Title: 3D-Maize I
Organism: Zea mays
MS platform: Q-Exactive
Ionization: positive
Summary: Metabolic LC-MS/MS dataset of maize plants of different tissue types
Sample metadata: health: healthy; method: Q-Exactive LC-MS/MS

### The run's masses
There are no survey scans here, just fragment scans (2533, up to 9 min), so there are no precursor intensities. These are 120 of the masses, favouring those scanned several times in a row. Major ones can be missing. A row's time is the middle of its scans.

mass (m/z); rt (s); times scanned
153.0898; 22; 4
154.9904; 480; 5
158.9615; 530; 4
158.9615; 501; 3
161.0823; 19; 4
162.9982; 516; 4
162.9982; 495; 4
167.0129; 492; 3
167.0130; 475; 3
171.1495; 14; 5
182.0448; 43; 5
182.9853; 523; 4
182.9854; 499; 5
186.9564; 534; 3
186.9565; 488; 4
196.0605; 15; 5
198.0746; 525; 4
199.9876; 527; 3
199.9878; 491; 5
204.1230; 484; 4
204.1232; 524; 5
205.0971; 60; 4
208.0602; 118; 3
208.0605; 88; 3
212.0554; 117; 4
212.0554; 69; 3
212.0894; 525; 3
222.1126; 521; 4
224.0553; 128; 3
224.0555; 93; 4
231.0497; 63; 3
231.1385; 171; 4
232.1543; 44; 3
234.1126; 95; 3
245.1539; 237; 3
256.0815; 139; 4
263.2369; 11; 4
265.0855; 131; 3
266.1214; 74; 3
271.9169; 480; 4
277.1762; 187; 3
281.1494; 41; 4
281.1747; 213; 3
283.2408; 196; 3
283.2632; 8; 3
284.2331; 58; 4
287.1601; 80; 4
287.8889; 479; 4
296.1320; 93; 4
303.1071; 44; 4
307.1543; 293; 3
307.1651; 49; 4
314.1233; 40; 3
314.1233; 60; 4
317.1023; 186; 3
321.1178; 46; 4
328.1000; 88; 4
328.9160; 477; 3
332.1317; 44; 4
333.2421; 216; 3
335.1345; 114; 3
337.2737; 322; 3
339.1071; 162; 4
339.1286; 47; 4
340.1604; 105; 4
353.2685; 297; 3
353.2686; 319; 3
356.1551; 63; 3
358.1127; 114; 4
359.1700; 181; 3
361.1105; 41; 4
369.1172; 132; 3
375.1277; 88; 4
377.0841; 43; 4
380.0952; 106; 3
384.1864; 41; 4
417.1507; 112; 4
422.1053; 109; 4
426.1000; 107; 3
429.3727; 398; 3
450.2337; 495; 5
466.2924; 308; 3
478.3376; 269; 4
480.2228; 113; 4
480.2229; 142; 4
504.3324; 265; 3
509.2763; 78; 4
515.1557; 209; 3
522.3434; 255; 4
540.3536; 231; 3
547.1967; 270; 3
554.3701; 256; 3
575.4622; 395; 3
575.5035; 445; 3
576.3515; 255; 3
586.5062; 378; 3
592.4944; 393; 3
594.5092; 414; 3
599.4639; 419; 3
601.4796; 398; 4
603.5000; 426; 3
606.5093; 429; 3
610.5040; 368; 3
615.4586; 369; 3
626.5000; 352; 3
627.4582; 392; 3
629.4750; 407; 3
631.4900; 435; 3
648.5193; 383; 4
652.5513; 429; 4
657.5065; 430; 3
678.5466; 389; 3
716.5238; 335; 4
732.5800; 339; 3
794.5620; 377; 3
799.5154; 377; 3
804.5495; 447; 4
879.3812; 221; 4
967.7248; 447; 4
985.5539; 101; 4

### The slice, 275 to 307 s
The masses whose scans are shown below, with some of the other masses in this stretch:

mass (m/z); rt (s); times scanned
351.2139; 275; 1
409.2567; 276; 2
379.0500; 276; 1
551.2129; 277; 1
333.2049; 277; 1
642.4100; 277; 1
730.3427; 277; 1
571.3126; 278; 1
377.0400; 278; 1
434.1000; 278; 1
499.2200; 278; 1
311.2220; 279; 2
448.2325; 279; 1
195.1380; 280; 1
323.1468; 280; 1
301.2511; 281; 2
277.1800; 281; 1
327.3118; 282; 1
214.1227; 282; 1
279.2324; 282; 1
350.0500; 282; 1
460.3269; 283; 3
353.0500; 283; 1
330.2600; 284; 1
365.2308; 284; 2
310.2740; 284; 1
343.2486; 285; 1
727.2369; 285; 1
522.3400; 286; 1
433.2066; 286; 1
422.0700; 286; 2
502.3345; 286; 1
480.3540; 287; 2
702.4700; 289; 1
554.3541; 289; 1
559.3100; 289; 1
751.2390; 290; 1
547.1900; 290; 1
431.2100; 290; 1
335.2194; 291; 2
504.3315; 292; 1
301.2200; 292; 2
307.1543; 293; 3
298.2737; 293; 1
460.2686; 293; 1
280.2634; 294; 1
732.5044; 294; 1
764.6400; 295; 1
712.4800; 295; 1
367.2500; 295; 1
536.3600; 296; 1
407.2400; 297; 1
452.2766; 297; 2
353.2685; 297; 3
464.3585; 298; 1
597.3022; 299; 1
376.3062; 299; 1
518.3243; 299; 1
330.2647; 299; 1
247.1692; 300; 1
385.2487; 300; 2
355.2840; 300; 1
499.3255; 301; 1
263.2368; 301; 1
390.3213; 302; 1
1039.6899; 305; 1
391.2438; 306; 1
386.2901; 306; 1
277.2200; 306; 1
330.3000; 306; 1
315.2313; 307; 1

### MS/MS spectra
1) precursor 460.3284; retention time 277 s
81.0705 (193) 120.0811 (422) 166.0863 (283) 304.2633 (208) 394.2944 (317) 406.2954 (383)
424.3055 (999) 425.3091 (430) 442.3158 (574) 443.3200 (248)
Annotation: Tentative composition C24H46NO7+. This scan alone may not settle the call.
Fragment ions:
m/z 442.3158 C24H44NO6+ (H2O lost)
m/z 424.3055 C24H42NO5+ (2 H2O lost)
m/z 406.2954 C24H40NO4+ (3 H2O lost)
m/z 394.2944 C23H40NO4+
m/z 166.0863 C9H12NO2+
m/z 120.0811 C8H10N+
m/z 81.0705 C6H9+

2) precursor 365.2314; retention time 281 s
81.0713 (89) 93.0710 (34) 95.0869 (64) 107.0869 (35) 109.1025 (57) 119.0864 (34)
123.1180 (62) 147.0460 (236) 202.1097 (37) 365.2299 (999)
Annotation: By mass alone: 119.0864 C9H11+, 93.0710 C7H9+. No formula scored well. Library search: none.

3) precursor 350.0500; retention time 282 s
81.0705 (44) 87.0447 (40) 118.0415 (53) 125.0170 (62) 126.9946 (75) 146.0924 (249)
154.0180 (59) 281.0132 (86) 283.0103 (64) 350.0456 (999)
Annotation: By mass alone: 146.0924 C5H12N3O2+, 87.0447 C4H7O2+, 81.0705 C6H9+. No formula scored well. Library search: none.

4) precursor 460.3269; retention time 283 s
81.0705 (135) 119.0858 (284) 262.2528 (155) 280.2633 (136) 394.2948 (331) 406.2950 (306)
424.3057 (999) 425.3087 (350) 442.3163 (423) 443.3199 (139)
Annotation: Ion formula C24H46NO7+; adduct and structure open.
Fragment ions:
m/z 442.3163 C24H44NO6+ (H2O lost)
m/z 424.3057 C24H42NO5+ (2 H2O lost)
m/z 406.2950 C24H40NO4+ (3 H2O lost)
m/z 394.2948 C23H40NO4+
m/z 280.2633 C18H34NO+
m/z 262.2528 C18H32N+
m/z 119.0858 C9H11+
m/z 81.0705 C6H9+

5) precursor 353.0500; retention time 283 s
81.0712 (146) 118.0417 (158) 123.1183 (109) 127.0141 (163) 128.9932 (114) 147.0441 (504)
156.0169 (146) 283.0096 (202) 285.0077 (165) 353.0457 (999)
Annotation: No formula scored well. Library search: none.

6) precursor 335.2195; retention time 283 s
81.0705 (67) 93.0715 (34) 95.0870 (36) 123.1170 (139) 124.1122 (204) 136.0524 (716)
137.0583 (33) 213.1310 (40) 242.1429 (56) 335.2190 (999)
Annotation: Ion C18H32NaO4+, likely [M+Na]+ of C18H32O4; structure open. This scan alone may not settle the call.
Fragment ions:
m/z 335.2190 C18H32NaO4+ precursor
m/z 136.0524 C8H8O2+•
m/z 123.1170 C9H15+
m/z 81.0705 C6H9+

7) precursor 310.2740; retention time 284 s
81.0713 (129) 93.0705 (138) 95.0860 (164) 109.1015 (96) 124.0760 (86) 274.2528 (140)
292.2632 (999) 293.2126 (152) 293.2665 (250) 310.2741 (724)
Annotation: Ion formula C19H36NO2+; adduct and structure open.
Fragment ions:
m/z 310.2741 C19H36NO2+ precursor
m/z 292.2632 C19H34NO+ (H2O lost)
m/z 274.2528 C19H32N+ (2 H2O lost)
m/z 124.0760 C7H10NO+
m/z 109.1015 C8H13+
m/z 95.0860 C7H11+
m/z 93.0705 C7H9+

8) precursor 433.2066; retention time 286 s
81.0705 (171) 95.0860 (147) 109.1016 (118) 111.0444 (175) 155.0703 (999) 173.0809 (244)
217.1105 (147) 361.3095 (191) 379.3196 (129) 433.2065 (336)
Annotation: [M+H]+ of C20H32O10; a weak lead is 1,4,7,14,17,20-hexaoxacyclohexacosane-8,13,21,26-tetrone, O=C1CCCCC(=O)OCCOCCOC(=O)CCCCC(=O)OCCOCCO1 or something close to it. Class: Carboxylic acids and derivatives.
Fragment ions:
m/z 433.2065 C20H33O10+ precursor
m/z 173.0809 C8H13O4+
m/z 155.0703 C8H11O3+
m/z 111.0444 C6H7O2+
m/z 109.1016 C8H13+
m/z 95.0860 C7H11+
m/z 81.0705 C6H9+
Chance of each structure for C20H32O10 [M+H]+:
1,4,7,14,17,20-hexaoxacyclohexacosane-8,13,21,26-tetrone, O=C1CCCCC(=O)OCCOCCOC(=O)CCCCC(=O)OCCOCCO1 0.37
other 0.63

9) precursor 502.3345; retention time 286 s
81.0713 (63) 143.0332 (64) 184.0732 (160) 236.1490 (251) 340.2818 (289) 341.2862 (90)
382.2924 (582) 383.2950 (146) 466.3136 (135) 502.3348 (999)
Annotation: Ion C24H49NNaO8+, likely [M+Na]+ of C24H49NO8; structure open. This ion alone may not settle the call.
Fragment ions:
m/z 502.3348 C24H49NNaO8+ precursor
m/z 382.2924 C20H41NNaO4+
m/z 340.2818 C18H39NNaO3+
m/z 236.1490 C10H22NO5+

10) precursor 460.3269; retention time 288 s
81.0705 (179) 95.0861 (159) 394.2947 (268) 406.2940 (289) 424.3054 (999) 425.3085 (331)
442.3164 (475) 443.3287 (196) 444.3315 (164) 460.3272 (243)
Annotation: Tentative composition C24H46NO7+. This scan alone may not settle the call.
Fragment ions:
m/z 460.3272 C24H46NO7+ precursor
m/z 442.3164 C24H44NO6+ (H2O lost)
m/z 424.3054 C24H42NO5+ (2 H2O lost)
m/z 394.2947 C23H40NO4+
m/z 95.0861 C7H11+
m/z 81.0705 C6H9+

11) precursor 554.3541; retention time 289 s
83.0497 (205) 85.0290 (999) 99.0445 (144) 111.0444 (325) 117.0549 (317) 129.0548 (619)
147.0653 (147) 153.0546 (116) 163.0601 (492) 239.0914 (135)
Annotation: Ion C26H52NO11+, likely [M+NH4]+ of C26H48O11; structure open.
Fragment ions:
m/z 239.0914 C12H15O5+
m/z 163.0601 C6H11O5+
m/z 153.0546 C8H9O3+
m/z 147.0653 C6H11O4+
m/z 129.0548 C6H9O3+
m/z 117.0549 C5H9O3+
m/z 111.0444 C6H7O2+
m/z 99.0445 C5H7O2+
m/z 85.0290 C4H5O2+
m/z 83.0497 C5H7O+
Chance of each structure for C26H48O11 [M+NH4]+:
CCCCCCCCCCCC(CC(=O)O)OC1OC(C)C(O)C(O)C1OC1OC(C)C(O)C(O)C1O 0.37
other 0.63

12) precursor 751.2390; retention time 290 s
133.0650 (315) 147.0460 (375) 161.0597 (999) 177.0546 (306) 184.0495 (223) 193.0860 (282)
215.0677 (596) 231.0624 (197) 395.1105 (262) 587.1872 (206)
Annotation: Ion C40H40NaO13+, likely [M+Na]+ of C40H40O13; structure open.
Fragment ions:
m/z 395.1105 C20H20NaO7+
m/z 231.0624 C11H12NaO4+
m/z 215.0677 C11H12NaO3+
m/z 193.0860 C11H13O3+
m/z 184.0495 C10H9NaO2+•
m/z 177.0546 C10H9O3+
m/z 161.0597 C10H9O2+
m/z 133.0650 C9H9O+

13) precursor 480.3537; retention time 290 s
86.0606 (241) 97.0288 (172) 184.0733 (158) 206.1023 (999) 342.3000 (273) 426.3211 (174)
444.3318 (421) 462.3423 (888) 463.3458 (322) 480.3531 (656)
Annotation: Comes out with scan 9, and the two masses fit one molecule, C24H49NO8, as [M+Na]+ there and [M+H]+ here. So this ion is probably C24H50NO8+.
Fragment ions:
m/z 480.3531 C24H50NO8+ precursor
m/z 462.3423 C24H48NO7+ (H2O lost)
m/z 444.3318 C24H46NO6+ (2 H2O lost)
m/z 426.3211 C24H44NO5+ (3 H2O lost)
m/z 342.3000 C20H40NO3+
m/z 206.1023 C8H16NO5+
m/z 97.0288 C5H5O2+
m/z 86.0606 C4H8NO+

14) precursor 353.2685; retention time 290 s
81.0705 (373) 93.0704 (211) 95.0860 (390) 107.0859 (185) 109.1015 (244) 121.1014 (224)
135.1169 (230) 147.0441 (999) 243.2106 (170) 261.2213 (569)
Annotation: Ion C21H37O4+, likely [M+H]+ of C21H36O4; structure open.
Fragment ions:
m/z 261.2213 C18H29O+ (C3H8O3 lost)
m/z 243.2106 C18H27+
m/z 147.0441 C9H7O2+
m/z 135.1169 C10H15+
m/z 121.1014 C9H13+
m/z 109.1015 C8H13+
m/z 107.0859 C8H11+
m/z 95.0860 C7H11+
m/z 93.0704 C7H9+
m/z 81.0705 C6H9+

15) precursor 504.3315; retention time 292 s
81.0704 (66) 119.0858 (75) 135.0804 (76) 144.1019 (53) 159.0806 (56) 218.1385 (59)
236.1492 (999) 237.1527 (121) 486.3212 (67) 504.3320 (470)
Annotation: Ion formula C29H46NO6+; adduct and structure open.
Fragment ions:
m/z 504.3320 C29H46NO6+ precursor
m/z 486.3212 C29H44NO5+ (H2O lost)
m/z 236.1492 C10H22NO5+
m/z 218.1385 C10H20NO4+
m/z 159.0806 C11H11O+
m/z 144.1019 C7H14NO2+
m/z 135.0804 C9H11O+
m/z 119.0858 C9H11+
m/z 81.0704 C6H9+

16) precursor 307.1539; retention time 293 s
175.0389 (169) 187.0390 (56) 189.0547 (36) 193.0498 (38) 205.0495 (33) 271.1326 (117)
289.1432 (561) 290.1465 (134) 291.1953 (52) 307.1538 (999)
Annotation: Ion C17H23O5+, likely [M+H]+ of C17H22O5; structure open.
Fragment ions:
m/z 307.1538 C17H23O5+ precursor
m/z 289.1432 C17H21O4+ (H2O lost)
m/z 271.1326 C17H19O3+ (2 H2O lost)
m/z 205.0495 C11H9O4+
m/z 193.0498 C10H9O4+
m/z 189.0547 C11H9O3+
m/z 175.0389 C10H7O3+

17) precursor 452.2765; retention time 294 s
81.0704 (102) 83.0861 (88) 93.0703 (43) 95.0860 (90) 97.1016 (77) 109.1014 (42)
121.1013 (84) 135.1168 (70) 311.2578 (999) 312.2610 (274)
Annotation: lysophosphatidylethanolamine; LPE 16:1; C21H42NO7P; [M+H]+. Double-bond position and branching are not determined.
Fragment ions:
m/z 311.2578 C19H35O3+
m/z 135.1168 C10H15+
m/z 121.1013 C9H13+
m/z 109.1014 C8H13+
m/z 97.1016 C7H13+
m/z 95.0860 C7H11+
m/z 93.0703 C7H9+
m/z 83.0861 C6H11+
m/z 81.0704 C6H9+

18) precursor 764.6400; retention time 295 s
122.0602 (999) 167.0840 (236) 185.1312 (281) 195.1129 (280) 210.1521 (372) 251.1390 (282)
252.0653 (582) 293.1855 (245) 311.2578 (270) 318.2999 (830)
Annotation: Tentative composition C46H86NO7+.

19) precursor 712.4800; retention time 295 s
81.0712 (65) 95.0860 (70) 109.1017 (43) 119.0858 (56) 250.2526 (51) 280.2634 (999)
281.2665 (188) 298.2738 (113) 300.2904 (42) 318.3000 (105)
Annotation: By mass alone: 119.0858 C9H11+, 95.0860 C7H11+. No formula scored well. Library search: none.

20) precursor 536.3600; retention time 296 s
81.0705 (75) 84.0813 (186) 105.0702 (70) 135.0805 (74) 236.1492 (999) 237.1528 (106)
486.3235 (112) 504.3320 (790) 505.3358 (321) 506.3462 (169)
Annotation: By mass alone: 105.0702 C8H9+, 84.0813 C5H10N+, 81.0705 C6H9+. Commonly read as 84.0813 (lysine or pipecolate immonium), though other structures fit. No formula scored well. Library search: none.

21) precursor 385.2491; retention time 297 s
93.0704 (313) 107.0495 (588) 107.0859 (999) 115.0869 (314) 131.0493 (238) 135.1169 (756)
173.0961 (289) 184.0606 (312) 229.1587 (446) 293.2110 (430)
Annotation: Tentative composition C23H33N2O3+.
Fragment ions:
m/z 293.2110 C18H29O3+ (C5H4N2 lost)
m/z 229.1587 C16H21O+
m/z 173.0961 C12H13O+
m/z 135.1169 C10H15+
m/z 131.0493 C9H7O+
m/z 115.0869 C5H11N2O+
m/z 107.0859 C8H11+
m/z 107.0495 C7H7O+
m/z 93.0704 C7H9+

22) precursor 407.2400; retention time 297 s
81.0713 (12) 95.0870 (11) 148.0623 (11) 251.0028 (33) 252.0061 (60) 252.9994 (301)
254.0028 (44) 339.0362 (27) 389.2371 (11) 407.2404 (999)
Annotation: Ion formula C21H36NaO6+; adduct and structure open. This ion alone may not settle the call.

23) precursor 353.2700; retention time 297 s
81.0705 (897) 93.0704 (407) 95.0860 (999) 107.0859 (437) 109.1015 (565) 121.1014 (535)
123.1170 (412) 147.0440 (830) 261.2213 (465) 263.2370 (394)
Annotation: Tentative composition C21H37O4+.
Fragment ions:
m/z 263.2370 C18H31O+ (C3H6O3 lost)
m/z 261.2213 C18H29O+ (C3H8O3 lost)
m/z 147.0440 C9H7O2+
m/z 123.1170 C9H15+
m/z 121.1014 C9H13+
m/z 109.1015 C8H13+
m/z 107.0859 C8H11+
m/z 95.0860 C7H11+
m/z 93.0704 C7H9+
m/z 81.0705 C6H9+

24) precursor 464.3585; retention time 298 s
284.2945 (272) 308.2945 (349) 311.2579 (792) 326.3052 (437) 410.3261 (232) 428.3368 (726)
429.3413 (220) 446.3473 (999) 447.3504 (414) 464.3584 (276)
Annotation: Ion C24H50NO7+, likely [M+H]+ of C24H49NO7; structure open.
Fragment ions:
m/z 464.3584 C24H50NO7+ precursor
m/z 446.3473 C24H48NO6+ (H2O lost)
m/z 428.3368 C24H46NO5+ (2 H2O lost)
m/z 410.3261 C24H44NO4+ (3 H2O lost)
m/z 326.3052 C20H40NO2+
m/z 284.2945 C18H38NO+

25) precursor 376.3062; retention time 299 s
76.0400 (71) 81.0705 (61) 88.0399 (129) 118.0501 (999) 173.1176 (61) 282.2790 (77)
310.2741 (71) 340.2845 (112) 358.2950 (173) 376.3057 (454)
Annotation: Ion C20H42NO5+, likely [M+H]+ of C20H41NO5; structure open.
Fragment ions:
m/z 376.3057 C20H42NO5+ precursor
m/z 358.2950 C20H40NO4+ (H2O lost)
m/z 340.2845 C20H38NO3+ (2 H2O lost)
m/z 310.2741 C19H36NO2+
m/z 282.2790 C18H36NO+ (C2H6O4 lost)
m/z 173.1176 C9H17O3+
m/z 118.0501 C4H8NO3+
m/z 88.0399 C3H6NO2+
m/z 81.0705 C6H9+
m/z 76.0400 C2H6NO2+
Chance of each structure for C20H41NO5 [M+H]+:
CCCCCCCCCCCCCCC(O)C(O)C(CO)NCC(=O)O (in silico) 0.15
other 0.85

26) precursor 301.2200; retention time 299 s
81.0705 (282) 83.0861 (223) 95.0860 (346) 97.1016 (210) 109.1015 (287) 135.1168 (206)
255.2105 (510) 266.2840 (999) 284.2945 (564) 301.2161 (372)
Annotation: By mass alone: 109.1015 C8H13+, 97.1016 C7H13+, 95.0860 C7H11+, 83.0861 C6H11+, 81.0705 C6H9+. No formula scored well. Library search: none.

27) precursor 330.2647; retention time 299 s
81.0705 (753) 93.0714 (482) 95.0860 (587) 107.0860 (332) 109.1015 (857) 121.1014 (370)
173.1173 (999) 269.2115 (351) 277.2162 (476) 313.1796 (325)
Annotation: Ion C18H36NO4+, likely [M+NH4]+ of C18H32O4; structure open.
Fragment ions:
m/z 277.2162 C18H29O2+ (2 H2O + NH3 lost)
m/z 269.2115 C16H29O3+ (C2H7NO lost)
m/z 173.1173 C9H17O3+
m/z 121.1014 C9H13+
m/z 109.1015 C8H13+
m/z 107.0860 C8H11+
m/z 95.0860 C7H11+
m/z 81.0705 C6H9+

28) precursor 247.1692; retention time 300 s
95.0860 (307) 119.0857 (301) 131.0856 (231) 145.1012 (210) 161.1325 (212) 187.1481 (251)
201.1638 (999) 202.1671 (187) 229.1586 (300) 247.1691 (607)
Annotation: Ion formula C16H23O2+; adduct and structure open.
Fragment ions:
m/z 247.1691 C16H23O2+ precursor
m/z 229.1586 C16H21O+ (H2O lost)
m/z 201.1638 C15H21+ (CH2O2 lost)
m/z 187.1481 C14H19+ (C2H4O2 lost)
m/z 161.1325 C12H17+ (C4H6O2 lost)
m/z 145.1012 C11H13+
m/z 131.0856 C10H11+
m/z 119.0857 C9H11+
m/z 95.0860 C7H11+

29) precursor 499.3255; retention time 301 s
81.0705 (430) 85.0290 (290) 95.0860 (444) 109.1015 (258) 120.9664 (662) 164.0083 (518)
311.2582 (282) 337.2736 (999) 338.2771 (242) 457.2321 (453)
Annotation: Precursor loses C6H10O5 to 337.2736. By mass alone: 109.1015 C8H13+, 95.0860 C7H11+, 85.0290 C4H5O2+, 81.0705 C6H9+. No formula scored well. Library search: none.

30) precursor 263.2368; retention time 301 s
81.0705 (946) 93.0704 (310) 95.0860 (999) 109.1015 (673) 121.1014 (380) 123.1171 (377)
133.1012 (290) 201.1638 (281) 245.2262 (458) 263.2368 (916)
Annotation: Ion formula C18H31O+; adduct and structure open.
Fragment ions:
m/z 263.2368 C18H31O+ precursor
m/z 245.2262 C18H29+ (H2O lost)
m/z 201.1638 C15H21+
m/z 133.1012 C10H13+
m/z 123.1171 C9H15+
m/z 121.1014 C9H13+
m/z 109.1015 C8H13+
m/z 95.0860 C7H11+
m/z 93.0704 C7H9+
m/z 81.0705 C6H9+

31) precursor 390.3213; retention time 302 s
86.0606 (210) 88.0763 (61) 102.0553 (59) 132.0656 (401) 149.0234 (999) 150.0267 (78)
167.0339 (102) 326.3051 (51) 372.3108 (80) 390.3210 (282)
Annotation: Tentative composition C21H44NO5+.

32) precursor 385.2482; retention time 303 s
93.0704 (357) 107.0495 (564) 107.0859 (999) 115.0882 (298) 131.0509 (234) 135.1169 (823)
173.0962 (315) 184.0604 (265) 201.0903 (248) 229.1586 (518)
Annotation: Tentative composition C23H33N2O3+.
Fragment ions:
m/z 229.1586 C16H21O+
m/z 173.0962 C12H13O+
m/z 135.1169 C10H15+
m/z 107.0859 C8H11+
m/z 107.0495 C7H7O+
m/z 93.0704 C7H9+

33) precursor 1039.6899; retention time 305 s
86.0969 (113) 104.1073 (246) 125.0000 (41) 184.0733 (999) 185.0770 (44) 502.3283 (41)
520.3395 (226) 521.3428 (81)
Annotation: By mass alone: 104.1073 C5H14NO+, 86.0969 C5H12N+. Commonly read as 104.1073 (choline), though other structures fit. No formula scored well. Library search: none.

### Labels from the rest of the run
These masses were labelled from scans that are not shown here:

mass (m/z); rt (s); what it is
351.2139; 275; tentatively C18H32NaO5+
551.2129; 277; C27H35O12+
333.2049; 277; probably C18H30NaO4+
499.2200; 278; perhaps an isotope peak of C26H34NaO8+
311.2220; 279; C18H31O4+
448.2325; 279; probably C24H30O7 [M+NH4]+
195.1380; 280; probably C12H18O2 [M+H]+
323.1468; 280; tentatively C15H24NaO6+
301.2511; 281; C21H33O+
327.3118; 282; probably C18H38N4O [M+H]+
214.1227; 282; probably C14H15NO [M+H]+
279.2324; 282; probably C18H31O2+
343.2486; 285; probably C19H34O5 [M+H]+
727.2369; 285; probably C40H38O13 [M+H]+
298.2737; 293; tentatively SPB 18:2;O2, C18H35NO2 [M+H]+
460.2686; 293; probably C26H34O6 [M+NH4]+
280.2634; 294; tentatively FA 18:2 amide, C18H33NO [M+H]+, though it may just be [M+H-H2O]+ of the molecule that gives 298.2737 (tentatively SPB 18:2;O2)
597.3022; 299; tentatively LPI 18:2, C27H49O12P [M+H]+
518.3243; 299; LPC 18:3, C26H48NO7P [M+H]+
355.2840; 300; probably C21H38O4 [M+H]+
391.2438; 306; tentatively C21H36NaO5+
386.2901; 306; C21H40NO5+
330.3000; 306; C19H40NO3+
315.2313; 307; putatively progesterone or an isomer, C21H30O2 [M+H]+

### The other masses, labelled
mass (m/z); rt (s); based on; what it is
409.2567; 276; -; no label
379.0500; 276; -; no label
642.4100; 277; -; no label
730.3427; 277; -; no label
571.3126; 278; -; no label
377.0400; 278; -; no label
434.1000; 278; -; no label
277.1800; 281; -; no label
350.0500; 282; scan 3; no label
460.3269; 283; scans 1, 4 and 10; tentatively C24H46NO7+
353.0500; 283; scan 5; no label
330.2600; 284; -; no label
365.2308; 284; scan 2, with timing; probably [M+Na]+ of the molecule that gives 343.2486 (C19H34O5)
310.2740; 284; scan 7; C19H36NO2+
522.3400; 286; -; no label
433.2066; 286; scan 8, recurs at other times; tentatively 1,4,7,14,17,20-hexaoxacyclohexacosane-8,13,21,26-tetrone or an isomer, C20H32O10 [M+H]+, usually a lab contaminant (perhaps background, or a peak's tail)
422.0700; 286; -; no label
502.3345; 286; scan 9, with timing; probably [M+Na]+ of the molecule that gives 480.3540 (C24H49NO8)
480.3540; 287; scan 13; probably C24H49NO8 [M+H]+
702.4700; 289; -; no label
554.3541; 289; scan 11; probably C26H48O11 [M+NH4]+
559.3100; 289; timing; probably [M+Na]+ of the molecule that gives 554.3541 (C26H48O11)
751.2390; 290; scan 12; probably C40H40O13 [M+Na]+
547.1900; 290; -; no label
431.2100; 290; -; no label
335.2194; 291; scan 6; probably C18H32O4 [M+Na]+
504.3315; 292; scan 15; C29H46NO6+
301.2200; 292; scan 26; no label
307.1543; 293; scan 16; probably C17H22O5 [M+H]+
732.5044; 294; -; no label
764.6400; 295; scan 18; tentatively C46H86NO7+
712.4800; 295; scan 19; no label
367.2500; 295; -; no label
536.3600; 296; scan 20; no label
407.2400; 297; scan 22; probably C21H36NaO6+
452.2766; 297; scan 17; LPE 16:1, C21H42NO7P [M+H]+
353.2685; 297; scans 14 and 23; probably C21H36O4 [M+H]+
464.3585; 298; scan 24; probably C24H49NO7 [M+H]+
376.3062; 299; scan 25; probably C20H41NO5 [M+H]+
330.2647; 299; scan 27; probably C18H32O4 [M+NH4]+
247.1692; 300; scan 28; C16H23O2+
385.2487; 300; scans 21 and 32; tentatively C23H33N2O3+
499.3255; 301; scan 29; no label
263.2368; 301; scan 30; C18H31O+
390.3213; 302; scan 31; tentatively C21H44NO5+
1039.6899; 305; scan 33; no label
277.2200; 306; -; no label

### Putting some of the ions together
- At 285 s, 2 masses probably come from one molecule, C19H34O5: 343.2486 [M+H]+ and 365.2308 [M+Na]+.
- At 287 s, 2 masses probably come from one molecule, C24H49NO8: 480.3540 [M+H]+ and 502.3345 [M+Na]+.
- At 289 s, 2 masses probably come from one molecule, C26H48O11: 554.3541 [M+NH4]+ and 559.3100 [M+Na]+.